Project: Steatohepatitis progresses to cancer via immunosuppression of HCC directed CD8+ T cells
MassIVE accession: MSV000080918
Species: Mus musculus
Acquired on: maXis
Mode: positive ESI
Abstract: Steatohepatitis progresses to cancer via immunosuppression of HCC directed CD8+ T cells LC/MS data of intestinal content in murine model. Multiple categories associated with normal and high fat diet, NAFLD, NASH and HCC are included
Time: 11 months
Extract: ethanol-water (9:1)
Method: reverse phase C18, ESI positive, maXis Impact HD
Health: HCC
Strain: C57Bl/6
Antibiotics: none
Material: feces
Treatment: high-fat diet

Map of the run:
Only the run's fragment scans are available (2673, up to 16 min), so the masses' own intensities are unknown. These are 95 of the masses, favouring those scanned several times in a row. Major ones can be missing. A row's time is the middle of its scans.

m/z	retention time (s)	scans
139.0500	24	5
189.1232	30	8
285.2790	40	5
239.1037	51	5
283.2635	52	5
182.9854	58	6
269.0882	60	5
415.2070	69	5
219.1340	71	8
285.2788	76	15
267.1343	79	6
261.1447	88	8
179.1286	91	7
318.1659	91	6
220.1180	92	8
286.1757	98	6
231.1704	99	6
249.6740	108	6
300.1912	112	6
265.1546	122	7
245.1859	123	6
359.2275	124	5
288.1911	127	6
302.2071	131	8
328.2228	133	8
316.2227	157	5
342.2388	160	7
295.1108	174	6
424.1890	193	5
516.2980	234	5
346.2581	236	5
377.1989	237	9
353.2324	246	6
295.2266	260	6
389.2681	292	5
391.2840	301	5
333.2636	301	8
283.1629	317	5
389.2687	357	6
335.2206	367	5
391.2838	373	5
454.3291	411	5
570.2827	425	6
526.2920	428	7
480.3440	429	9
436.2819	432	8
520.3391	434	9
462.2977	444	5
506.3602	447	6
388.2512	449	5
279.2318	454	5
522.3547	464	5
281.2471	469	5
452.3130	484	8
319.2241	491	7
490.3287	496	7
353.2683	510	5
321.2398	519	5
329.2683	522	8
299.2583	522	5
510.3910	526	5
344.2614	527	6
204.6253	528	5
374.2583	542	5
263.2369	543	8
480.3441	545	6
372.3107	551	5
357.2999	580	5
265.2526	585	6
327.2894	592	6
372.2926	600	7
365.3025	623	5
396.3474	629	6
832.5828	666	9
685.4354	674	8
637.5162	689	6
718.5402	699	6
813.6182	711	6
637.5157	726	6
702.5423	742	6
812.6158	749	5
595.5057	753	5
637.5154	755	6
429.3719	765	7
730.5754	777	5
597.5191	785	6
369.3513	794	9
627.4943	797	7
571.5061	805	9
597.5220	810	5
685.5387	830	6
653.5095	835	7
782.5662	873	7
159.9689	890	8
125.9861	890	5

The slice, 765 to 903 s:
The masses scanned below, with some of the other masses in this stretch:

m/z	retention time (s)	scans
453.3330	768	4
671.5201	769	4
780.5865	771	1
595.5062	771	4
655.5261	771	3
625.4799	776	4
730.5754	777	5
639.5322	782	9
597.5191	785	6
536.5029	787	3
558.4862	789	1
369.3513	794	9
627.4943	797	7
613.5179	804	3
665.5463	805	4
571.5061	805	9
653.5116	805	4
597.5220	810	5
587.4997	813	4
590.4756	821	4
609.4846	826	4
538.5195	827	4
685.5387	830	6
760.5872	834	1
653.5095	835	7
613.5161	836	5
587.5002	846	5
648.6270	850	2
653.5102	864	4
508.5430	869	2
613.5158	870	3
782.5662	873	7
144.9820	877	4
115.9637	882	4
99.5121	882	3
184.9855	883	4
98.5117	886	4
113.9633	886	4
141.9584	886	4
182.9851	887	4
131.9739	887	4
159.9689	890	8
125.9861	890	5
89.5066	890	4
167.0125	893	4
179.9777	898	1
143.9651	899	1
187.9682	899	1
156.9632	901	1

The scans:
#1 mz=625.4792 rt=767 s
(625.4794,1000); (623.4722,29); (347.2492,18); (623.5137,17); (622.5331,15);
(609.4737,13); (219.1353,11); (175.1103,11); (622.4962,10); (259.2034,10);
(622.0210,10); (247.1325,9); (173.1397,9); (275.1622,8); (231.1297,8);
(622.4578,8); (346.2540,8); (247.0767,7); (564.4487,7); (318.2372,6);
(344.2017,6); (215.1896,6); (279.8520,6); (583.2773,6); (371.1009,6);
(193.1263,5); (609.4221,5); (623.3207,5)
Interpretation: Best ion formula, uncertain: C38H66NaO5+. This ion alone may not settle the call.

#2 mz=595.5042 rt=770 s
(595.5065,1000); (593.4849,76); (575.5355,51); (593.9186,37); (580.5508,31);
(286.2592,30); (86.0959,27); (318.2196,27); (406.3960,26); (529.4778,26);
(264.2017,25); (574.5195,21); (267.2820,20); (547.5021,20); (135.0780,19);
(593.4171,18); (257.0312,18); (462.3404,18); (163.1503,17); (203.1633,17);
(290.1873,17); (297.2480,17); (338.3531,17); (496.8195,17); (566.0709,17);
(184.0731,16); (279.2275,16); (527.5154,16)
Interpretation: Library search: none. No confident formula. Losses from the precursor: CH4S to 547.5021. By mass alone: 86.0959 C5H12N+.

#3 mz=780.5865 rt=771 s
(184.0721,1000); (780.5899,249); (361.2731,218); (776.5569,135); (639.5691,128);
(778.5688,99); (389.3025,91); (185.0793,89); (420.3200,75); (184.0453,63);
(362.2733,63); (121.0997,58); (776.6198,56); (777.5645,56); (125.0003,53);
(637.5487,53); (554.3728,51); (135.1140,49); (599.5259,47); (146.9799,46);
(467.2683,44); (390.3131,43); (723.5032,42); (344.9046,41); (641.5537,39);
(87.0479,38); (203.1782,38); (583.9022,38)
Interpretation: Best ion formula, uncertain: C45H83NO7P+. This scan alone may not settle the call.
Peak assignments: 125.0003 C2H6O4P+; 361.2731 C23H37O3+; 390.3131 C21H45NO3P+; 639.5691 C43H75O3+; 780.5899 C45H83NO7P+ (precursor)

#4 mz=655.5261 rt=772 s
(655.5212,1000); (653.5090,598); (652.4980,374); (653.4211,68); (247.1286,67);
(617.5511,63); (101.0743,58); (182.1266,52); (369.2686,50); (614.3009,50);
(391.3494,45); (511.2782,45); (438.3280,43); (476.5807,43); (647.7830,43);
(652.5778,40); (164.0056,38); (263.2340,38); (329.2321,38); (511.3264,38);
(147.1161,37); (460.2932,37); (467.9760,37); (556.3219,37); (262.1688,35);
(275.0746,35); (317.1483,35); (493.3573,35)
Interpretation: Best ion formula, uncertain: C37H71N2O7+. This scan alone may not settle the call.

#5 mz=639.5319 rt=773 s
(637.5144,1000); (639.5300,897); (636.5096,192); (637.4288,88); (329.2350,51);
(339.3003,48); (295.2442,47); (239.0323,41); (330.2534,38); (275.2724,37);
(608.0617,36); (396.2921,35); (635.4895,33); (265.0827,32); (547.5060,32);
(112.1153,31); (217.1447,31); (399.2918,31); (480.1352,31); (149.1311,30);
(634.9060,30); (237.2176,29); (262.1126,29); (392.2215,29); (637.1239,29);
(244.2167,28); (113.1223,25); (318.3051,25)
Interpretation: Best ion formula, uncertain: C40H72NaO4+.

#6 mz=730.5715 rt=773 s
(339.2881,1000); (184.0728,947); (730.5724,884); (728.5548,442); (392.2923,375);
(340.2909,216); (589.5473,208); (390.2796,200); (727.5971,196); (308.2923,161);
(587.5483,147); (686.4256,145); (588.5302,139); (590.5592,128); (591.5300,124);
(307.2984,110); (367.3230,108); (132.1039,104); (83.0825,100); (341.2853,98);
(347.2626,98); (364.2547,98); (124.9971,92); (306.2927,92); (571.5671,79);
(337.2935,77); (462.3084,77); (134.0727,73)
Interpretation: Composition C41H81NO7P+; not identified further. Likely class: Glycerophospholipids. This scan alone may not settle the call.
Peak assignments: 184.0728 C5H15NO4P+; 307.2984 C21H39O+; 339.2881 C21H39O3+; 367.3230 C26H41N+•; 390.2796 C27H36NO+; 392.2923 C20H43NO4P+; 571.5671 C36H75O4+; 730.5724 C41H81NO7P+ (precursor)

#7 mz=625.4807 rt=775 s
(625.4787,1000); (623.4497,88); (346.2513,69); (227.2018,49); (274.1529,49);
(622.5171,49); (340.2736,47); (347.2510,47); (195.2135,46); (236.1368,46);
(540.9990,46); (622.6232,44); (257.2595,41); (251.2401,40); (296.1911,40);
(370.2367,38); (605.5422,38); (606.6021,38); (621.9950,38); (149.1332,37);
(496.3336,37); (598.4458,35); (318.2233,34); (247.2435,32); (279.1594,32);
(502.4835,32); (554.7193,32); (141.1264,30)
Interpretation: Best ion formula, uncertain: C38H66NaO5+. This ion alone may not settle the call.

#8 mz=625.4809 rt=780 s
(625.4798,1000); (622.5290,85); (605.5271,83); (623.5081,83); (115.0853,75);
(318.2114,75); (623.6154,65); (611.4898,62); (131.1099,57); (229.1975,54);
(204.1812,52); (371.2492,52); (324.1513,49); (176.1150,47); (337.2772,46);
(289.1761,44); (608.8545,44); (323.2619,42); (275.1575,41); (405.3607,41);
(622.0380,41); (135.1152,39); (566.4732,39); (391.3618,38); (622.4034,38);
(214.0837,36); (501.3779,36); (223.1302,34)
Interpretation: Best ion formula, uncertain: C38H66NaO5+. This ion alone may not settle the call.

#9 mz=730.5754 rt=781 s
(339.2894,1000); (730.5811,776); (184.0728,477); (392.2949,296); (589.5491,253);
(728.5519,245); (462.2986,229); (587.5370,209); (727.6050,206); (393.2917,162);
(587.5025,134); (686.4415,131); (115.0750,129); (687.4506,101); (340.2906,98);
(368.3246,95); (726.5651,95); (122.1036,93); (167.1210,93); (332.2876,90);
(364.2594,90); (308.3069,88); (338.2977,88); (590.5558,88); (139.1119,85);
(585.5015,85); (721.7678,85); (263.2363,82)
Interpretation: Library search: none. No confident formula. By mass alone: 139.1119 C9H15O+, 115.0750 C6H11O2+.

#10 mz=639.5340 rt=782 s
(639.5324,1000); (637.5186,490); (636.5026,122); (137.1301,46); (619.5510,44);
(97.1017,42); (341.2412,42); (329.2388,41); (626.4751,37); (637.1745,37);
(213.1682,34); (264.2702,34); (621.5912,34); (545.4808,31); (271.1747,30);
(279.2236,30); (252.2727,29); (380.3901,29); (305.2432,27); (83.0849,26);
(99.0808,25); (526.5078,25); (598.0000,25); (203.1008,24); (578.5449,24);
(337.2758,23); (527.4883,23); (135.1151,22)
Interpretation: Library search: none. No confident formula. By mass alone: 99.0808 C6H11O+, 97.1017 C7H13+, 83.0849 C6H11+.

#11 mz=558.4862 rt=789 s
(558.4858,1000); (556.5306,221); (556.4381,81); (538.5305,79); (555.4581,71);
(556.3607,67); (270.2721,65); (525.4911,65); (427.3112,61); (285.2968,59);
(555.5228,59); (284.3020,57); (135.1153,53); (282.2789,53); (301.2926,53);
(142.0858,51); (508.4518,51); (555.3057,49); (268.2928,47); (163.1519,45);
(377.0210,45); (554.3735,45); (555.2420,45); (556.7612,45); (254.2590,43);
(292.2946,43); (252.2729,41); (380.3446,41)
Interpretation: Composition C34H65NNaO3+; not identified further. This ion alone may not settle the call.

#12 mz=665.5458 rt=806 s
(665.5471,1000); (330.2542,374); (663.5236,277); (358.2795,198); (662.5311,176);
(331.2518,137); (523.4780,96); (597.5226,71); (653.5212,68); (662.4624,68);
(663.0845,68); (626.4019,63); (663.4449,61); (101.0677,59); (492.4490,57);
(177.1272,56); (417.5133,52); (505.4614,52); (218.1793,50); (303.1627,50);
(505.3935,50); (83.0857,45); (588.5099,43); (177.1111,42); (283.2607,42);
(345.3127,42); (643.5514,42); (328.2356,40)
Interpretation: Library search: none. No confident formula. By mass alone: 83.0857 C6H11+.

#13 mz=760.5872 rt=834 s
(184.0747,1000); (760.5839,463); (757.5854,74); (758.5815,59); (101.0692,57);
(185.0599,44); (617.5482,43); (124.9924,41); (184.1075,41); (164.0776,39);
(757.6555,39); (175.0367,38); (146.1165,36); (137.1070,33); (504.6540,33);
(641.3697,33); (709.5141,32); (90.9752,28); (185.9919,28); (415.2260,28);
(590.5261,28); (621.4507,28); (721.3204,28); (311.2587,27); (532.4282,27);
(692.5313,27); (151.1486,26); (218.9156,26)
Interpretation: C42H83NO8P+; most likely C42H82NO8P as [M+H]+. No structure assigned. Likely class: Glycerophospholipids. This scan alone may not settle the call.
Peak assignments: 184.0747 C12H10NO+; 185.0599 C12H9O2+; 617.5482 C40H73O4+; 760.5839 C42H83NO8P+ (precursor)

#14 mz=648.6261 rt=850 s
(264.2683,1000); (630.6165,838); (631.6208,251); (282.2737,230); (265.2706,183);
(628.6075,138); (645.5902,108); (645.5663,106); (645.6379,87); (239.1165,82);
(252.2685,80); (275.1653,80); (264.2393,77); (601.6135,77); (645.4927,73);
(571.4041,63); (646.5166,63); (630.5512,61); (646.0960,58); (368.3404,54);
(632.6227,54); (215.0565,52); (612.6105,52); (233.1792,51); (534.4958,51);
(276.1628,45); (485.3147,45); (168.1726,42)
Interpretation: Tentatively the lipid Cer 42:2;O2 (C42H81NO3, [M+H]+). This scan alone may not settle the call.
Peak assignments: 252.2685 C17H34N+; 264.2683 C18H34N+; 630.6165 C42H80NO2+ (loss of H2O)

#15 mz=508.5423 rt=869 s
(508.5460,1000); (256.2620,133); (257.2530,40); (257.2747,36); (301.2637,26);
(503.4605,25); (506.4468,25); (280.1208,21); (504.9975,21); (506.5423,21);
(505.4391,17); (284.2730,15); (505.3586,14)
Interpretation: Best ion formula, uncertain: C34H70NO+. This scan alone may not settle the call.

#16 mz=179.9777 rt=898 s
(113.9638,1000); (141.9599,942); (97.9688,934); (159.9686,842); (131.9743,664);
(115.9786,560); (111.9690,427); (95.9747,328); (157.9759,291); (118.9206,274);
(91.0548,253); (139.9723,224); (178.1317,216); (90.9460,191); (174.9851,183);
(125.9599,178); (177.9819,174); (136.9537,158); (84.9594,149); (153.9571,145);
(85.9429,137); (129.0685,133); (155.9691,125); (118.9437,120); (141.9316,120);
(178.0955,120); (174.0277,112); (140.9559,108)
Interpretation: Reads as inorganic or metal-containing ion.

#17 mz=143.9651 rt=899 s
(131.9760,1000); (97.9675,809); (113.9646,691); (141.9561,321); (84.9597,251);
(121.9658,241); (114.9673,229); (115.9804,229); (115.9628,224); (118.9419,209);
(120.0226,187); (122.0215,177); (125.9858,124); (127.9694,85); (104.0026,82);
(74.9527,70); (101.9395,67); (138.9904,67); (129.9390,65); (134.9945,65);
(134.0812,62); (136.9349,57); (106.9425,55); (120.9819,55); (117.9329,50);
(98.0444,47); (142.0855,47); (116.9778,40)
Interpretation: Reads as inorganic or metal-containing ion.

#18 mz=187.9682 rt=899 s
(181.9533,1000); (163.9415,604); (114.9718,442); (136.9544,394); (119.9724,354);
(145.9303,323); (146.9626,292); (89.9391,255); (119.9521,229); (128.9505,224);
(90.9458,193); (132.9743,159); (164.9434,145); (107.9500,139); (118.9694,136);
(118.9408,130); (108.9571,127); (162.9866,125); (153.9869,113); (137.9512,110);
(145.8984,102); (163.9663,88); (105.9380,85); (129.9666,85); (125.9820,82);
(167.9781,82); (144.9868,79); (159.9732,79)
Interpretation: Reads as inorganic or metal-containing ion.

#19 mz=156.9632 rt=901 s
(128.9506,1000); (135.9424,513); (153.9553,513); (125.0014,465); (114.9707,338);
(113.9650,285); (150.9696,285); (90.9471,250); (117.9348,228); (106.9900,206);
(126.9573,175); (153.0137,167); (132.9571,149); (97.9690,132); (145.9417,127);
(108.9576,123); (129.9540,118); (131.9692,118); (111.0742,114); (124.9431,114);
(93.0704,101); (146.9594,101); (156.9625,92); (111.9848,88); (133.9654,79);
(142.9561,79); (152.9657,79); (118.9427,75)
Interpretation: Reads as inorganic or metal-containing ion.

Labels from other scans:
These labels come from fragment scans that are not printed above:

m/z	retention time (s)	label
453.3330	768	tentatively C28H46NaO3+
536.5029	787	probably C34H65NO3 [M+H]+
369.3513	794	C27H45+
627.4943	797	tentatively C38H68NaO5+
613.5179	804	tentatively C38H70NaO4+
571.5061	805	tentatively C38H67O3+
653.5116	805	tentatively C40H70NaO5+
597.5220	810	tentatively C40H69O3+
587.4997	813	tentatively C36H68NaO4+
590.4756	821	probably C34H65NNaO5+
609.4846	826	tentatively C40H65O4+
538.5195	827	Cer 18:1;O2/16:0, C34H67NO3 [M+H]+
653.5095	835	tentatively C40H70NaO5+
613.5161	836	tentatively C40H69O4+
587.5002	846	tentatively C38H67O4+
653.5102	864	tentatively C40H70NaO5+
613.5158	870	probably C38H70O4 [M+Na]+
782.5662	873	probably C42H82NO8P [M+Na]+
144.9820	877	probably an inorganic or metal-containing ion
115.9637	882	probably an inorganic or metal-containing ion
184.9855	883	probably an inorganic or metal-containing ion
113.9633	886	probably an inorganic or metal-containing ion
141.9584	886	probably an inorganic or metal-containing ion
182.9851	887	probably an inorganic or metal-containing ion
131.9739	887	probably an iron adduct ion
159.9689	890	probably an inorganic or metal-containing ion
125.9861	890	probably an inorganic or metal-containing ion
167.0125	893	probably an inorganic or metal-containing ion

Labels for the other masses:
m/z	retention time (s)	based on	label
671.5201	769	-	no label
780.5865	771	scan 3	tentatively C45H83NO7P+
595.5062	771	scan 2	no label
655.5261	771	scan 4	tentatively C37H71N2O7+
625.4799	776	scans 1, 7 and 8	tentatively C38H66NaO5+
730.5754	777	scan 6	probably C41H81NO7P+
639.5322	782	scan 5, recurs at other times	tentatively C40H72NaO4+ (perhaps background, or a peak's tail)
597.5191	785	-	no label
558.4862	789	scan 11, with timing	probably [M+Na]+ of the molecule that gives 536.5029 (C34H65NO3)
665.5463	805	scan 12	no label
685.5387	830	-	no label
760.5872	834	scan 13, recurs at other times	probably C42H82NO8P [M+H]+ (perhaps background, or a peak's tail)
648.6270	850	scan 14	tentatively Cer 42:2;O2, C42H81NO3 [M+H]+
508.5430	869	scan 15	tentatively C34H70NO+
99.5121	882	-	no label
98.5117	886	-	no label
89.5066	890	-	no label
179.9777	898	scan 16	probably an inorganic or metal-containing ion
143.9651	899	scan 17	probably an inorganic or metal-containing ion
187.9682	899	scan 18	probably an inorganic or metal-containing ion
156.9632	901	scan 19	probably an inorganic or metal-containing ion

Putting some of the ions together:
- At 787 s, 2 masses probably come from one molecule, C34H65NO3: 536.5029 [M+H]+ and 558.4862 [M+Na]+.